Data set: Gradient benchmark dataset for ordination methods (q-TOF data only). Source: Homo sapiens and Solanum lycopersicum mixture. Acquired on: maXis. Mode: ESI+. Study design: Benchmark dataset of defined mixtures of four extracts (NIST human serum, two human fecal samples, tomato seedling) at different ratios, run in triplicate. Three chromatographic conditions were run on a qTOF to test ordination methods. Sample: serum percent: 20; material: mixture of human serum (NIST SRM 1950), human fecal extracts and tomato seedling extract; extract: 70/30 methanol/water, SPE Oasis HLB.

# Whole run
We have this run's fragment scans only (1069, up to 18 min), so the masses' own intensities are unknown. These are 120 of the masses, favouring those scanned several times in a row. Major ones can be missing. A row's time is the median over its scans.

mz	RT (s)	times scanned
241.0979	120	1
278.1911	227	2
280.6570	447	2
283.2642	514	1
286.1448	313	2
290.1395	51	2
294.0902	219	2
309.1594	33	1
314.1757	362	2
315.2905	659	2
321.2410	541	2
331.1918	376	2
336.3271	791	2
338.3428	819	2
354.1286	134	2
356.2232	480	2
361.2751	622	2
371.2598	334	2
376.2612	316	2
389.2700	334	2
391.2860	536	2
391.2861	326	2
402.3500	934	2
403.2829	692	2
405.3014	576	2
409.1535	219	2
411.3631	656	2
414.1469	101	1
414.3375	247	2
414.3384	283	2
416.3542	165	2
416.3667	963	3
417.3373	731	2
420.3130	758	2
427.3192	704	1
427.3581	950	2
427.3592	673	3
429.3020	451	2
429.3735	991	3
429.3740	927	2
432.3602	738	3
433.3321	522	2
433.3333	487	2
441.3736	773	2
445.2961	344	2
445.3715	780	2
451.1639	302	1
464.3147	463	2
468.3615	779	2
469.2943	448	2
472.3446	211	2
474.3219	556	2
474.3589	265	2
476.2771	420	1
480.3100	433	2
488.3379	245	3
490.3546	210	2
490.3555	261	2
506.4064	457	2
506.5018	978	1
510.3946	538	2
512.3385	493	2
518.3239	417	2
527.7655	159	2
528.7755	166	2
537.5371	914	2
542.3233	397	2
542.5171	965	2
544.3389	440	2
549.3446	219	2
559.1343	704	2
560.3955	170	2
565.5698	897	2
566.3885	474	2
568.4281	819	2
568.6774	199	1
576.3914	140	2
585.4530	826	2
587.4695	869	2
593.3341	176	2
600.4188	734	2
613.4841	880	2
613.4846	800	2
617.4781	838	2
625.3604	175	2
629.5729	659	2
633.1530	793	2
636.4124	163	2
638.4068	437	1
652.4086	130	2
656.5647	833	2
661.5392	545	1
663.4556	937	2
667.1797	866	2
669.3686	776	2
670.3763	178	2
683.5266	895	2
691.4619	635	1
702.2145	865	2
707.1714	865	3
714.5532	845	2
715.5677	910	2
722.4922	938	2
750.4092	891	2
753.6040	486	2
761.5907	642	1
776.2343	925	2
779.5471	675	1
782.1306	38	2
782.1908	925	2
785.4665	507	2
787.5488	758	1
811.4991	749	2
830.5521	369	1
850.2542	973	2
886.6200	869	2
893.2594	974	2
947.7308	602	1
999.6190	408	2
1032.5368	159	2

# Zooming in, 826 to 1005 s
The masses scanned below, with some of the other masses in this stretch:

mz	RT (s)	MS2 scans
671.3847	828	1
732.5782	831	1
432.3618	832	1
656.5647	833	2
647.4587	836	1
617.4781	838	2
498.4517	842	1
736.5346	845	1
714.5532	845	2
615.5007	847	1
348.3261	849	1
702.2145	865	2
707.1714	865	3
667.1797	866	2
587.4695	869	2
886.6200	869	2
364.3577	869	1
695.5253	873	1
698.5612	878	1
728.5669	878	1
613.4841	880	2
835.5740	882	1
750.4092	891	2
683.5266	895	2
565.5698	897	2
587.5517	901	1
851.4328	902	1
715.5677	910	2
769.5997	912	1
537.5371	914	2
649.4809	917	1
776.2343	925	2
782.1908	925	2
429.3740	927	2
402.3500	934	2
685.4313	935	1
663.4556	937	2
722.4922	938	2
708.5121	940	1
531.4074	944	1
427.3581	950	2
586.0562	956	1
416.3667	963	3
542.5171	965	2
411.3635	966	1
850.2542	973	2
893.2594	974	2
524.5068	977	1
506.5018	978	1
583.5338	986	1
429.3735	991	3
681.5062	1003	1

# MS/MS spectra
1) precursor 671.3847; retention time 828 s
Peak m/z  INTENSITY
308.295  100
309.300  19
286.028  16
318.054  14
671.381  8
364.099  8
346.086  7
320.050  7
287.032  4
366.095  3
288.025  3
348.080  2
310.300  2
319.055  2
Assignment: Ion formula probably C38H56ClN2O6+. Estimated probability 0.57.
Fragment ions: 671.381 C38H56ClN2O6+ precursor; 308.295 C20H38NO+
Ranked candidates for C38H55ClN2O6 [M+H]+: CCCCCCCCC=CCCCCCCCC(=O)NCCOCc1nc(C)c(C(=O)OC)c(-c2ccccc2Cl)c1C(=O)OCC (in silico) (0.21); other (0.79)

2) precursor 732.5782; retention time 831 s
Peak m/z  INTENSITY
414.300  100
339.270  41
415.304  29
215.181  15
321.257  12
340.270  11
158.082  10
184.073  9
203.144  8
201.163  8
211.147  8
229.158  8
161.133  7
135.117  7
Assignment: Likely formula C44H77NO7 ([M+H]+, ion C44H78NO7+). Estimated probability 0.85.
Fragment ions: 414.300 C26H40NO3+; 339.270 C24H35O+; 321.257 C24H33+; 229.158 C16H21O+; 215.181 C16H23+; 203.144 C14H19O+; 161.133 C12H17+; 158.082 C7H12NO3+; 135.117 C10H15+
Ranked candidates for C44H77NO7 [M+H]+: CCCCCCC(O)CCCCCCCCCCC(=O)OC1CCC2(C)C(CCC3C2CC(O)C2(C)C(C(C)CCC(=O)NCC(=O)O)CCC32)C1 (in silico) (0.16); other (0.84)

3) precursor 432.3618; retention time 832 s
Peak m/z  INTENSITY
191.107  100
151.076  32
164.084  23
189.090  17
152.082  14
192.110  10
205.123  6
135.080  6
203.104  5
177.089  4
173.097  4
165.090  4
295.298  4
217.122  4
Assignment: Ranked ion formulas (unconfirmed): C24H51NO3P+ 0.09.

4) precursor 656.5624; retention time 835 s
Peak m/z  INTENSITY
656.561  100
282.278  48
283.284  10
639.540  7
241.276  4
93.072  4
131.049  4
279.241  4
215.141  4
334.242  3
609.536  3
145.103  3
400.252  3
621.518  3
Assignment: Ion formula probably C42H74NO4+. Estimated probability 0.52.
Fragment ions: 656.561 C42H74NO4+ precursor; 282.278 C18H36NO+; 131.049 C9H7O+

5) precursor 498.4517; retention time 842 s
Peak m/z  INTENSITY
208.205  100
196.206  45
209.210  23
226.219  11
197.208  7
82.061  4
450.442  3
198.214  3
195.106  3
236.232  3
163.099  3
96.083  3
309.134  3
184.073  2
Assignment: Ranked ion formulas (unconfirmed): C30H60NO4+ 0.52. If C30H60NO4+: peaks explained: 208.205 C14H26N+, 196.206 C13H26N+.

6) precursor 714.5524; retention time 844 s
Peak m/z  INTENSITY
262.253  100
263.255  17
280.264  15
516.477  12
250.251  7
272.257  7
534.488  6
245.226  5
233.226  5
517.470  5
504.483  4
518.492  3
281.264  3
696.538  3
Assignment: Likely formula C40H75NO9 ([M+H]+, ion C40H76NO9+). Estimated probability 0.98.
Fragment ions: 534.488 C34H64NO3+; 516.477 C34H62NO2+; 280.264 C18H34NO+; 262.253 C18H32N+; 245.226 C18H29+; 233.226 C17H29+

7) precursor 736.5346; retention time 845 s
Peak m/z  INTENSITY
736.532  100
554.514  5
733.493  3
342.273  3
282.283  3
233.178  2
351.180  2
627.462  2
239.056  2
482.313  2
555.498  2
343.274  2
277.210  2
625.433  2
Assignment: Elutes with scan 6, and the two masses fit one molecule, C40H75NO9, as [M+H]+ there and [M+Na]+ here. That would make the ion C40H75NNaO9+.

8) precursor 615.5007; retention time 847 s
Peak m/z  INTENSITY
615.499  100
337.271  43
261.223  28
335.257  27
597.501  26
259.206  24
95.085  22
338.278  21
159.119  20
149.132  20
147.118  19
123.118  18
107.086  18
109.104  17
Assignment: Ion formula C39H67O5+; adduct and structure open. Estimated probability 0.99.
Fragment ions: 615.499 C39H67O5+ precursor; 335.257 C21H35O3+; 261.223 C18H29O+; 259.206 C18H27O+; 149.132 C11H17+; 147.118 C11H15+; 123.118 C9H15+; 107.086 C8H11+; 95.085 C7H11+

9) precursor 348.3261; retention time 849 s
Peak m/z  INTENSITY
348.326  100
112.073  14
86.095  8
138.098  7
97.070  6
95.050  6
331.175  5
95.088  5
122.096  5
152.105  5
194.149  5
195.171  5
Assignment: Ion formula probably C23H42NO+. This scan alone may not settle the call.

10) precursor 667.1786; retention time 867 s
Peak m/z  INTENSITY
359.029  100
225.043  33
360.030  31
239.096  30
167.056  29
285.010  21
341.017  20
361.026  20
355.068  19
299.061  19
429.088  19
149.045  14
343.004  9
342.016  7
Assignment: Reads as siloxane background ion. Estimated probability 0.95.

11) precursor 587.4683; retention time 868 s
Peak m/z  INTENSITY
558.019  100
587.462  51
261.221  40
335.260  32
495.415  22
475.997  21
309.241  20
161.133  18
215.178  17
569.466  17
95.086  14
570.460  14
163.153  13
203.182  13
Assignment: Low-mass fragments fit 161.133 C12H17+, 95.086 C7H11+.

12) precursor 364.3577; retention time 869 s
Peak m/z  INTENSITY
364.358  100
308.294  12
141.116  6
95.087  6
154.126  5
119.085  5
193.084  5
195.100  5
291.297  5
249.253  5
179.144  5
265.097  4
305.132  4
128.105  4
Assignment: A weak lead: FA 20:2 amide of isobutylamine, C24H45NO, [M+H]+.

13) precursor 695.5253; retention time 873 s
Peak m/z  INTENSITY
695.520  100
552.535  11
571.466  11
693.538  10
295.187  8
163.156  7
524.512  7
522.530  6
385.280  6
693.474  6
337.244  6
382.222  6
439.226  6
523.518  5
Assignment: Ion formula probably C42H72NaO6+. This scan alone may not settle the call.

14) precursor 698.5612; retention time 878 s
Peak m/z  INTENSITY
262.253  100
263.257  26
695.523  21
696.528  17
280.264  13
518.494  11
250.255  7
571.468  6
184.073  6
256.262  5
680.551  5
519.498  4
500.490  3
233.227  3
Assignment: A weak lead: HexCer 34:2;O2, C40H75NO8, [M+H]+. Estimated probability 0.56.
Fragment ions: 518.494 C34H64NO2+; 280.264 C18H34NO+; 262.253 C18H32N+; 256.262 C16H34NO+; 250.255 C17H32N+

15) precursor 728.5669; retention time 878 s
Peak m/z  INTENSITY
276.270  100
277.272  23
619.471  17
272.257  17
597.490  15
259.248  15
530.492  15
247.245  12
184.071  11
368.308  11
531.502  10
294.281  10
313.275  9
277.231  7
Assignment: Likely formula C41H77NO9 ([M+H]+, ion C41H78NO9+). This scan alone may not settle the call. Estimated probability 0.71.
Fragment ions: 597.490 C39H65O4+; 530.492 C35H64NO2+; 368.308 C26H40O+•; 313.275 C19H37O3+; 294.281 C19H36NO+; 276.270 C19H34N+

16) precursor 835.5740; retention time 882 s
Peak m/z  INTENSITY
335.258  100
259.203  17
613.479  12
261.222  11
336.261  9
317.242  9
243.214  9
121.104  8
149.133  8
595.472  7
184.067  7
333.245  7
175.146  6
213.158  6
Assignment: Ion formula probably C44H84O12P+. Estimated probability 0.54.
Fragment ions: 613.479 C32H70O8P+; 595.472 C32H68O7P+; 335.258 C21H35O3+; 261.222 C18H29O+; 149.133 C11H17+

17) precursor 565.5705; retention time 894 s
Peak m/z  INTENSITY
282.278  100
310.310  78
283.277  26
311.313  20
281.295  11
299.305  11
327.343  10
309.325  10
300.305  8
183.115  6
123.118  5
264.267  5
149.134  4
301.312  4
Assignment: Ion formula C36H73N2O2+; adduct and structure open. This scan alone may not settle the call.

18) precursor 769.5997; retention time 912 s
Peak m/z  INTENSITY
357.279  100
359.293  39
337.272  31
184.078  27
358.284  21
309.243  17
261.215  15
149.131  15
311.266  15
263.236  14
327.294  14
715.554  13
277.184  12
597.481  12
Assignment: Not annotated.

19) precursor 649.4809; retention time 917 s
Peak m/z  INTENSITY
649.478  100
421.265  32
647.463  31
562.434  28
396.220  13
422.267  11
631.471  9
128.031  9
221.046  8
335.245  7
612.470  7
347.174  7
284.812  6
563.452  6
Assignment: Ion formula probably C40H66NaO5+. This ion alone may not settle the call.

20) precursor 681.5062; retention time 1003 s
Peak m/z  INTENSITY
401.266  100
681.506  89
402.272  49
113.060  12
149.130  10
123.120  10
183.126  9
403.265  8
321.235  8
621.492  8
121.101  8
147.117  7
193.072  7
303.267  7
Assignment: Low-mass fragments fit 147.117 C11H15+, 121.101 C9H13+, 113.060 C6H9O2+.

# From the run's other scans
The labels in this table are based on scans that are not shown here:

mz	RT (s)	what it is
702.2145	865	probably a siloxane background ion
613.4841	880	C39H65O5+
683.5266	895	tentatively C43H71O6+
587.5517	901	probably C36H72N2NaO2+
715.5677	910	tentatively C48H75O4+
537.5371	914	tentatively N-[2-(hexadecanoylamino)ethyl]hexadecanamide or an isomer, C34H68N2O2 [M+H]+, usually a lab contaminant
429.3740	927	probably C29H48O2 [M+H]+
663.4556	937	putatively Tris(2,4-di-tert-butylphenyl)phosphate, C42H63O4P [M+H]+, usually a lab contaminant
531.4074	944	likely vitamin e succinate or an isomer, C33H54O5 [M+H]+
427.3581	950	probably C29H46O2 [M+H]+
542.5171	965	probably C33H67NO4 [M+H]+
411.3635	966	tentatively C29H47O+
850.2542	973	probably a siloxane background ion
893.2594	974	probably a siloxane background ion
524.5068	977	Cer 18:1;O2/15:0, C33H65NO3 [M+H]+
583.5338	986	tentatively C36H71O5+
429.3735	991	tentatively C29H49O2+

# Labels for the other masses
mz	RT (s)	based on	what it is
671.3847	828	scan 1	tentatively C38H56ClN2O6+
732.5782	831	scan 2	probably C44H77NO7 [M+H]+
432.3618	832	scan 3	unknown
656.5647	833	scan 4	tentatively C42H74NO4+
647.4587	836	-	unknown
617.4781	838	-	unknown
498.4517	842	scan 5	unknown
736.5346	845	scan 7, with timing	probably [M+Na]+ of the molecule that gives 714.5532 (C40H75NO9)
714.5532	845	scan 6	probably C40H75NO9 [M+H]+
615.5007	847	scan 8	C39H67O5+
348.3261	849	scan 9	tentatively C23H42NO+
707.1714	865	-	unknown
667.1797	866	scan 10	probably a siloxane background ion
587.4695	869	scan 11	unknown
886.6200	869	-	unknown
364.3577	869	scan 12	tentatively FA 20:2 amide of isobutylamine, C24H45NO [M+H]+
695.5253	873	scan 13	tentatively C42H72NaO6+
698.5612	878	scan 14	tentatively HexCer 34:2;O2, C40H75NO8 [M+H]+
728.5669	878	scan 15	probably C41H77NO9 [M+H]+
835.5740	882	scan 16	tentatively C44H84O12P+
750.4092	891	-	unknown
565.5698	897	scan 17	probably C36H73N2O2+
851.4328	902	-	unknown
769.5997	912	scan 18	unknown
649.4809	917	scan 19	tentatively C40H66NaO5+
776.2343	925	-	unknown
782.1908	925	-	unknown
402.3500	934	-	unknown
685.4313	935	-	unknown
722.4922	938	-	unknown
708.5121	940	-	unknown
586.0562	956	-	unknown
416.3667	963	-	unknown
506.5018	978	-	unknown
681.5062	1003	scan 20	unknown

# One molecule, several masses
- At 845 s, 2 masses probably come from one molecule, C40H75NO9: 714.5532 [M+H]+ and 736.5346 [M+Na]+.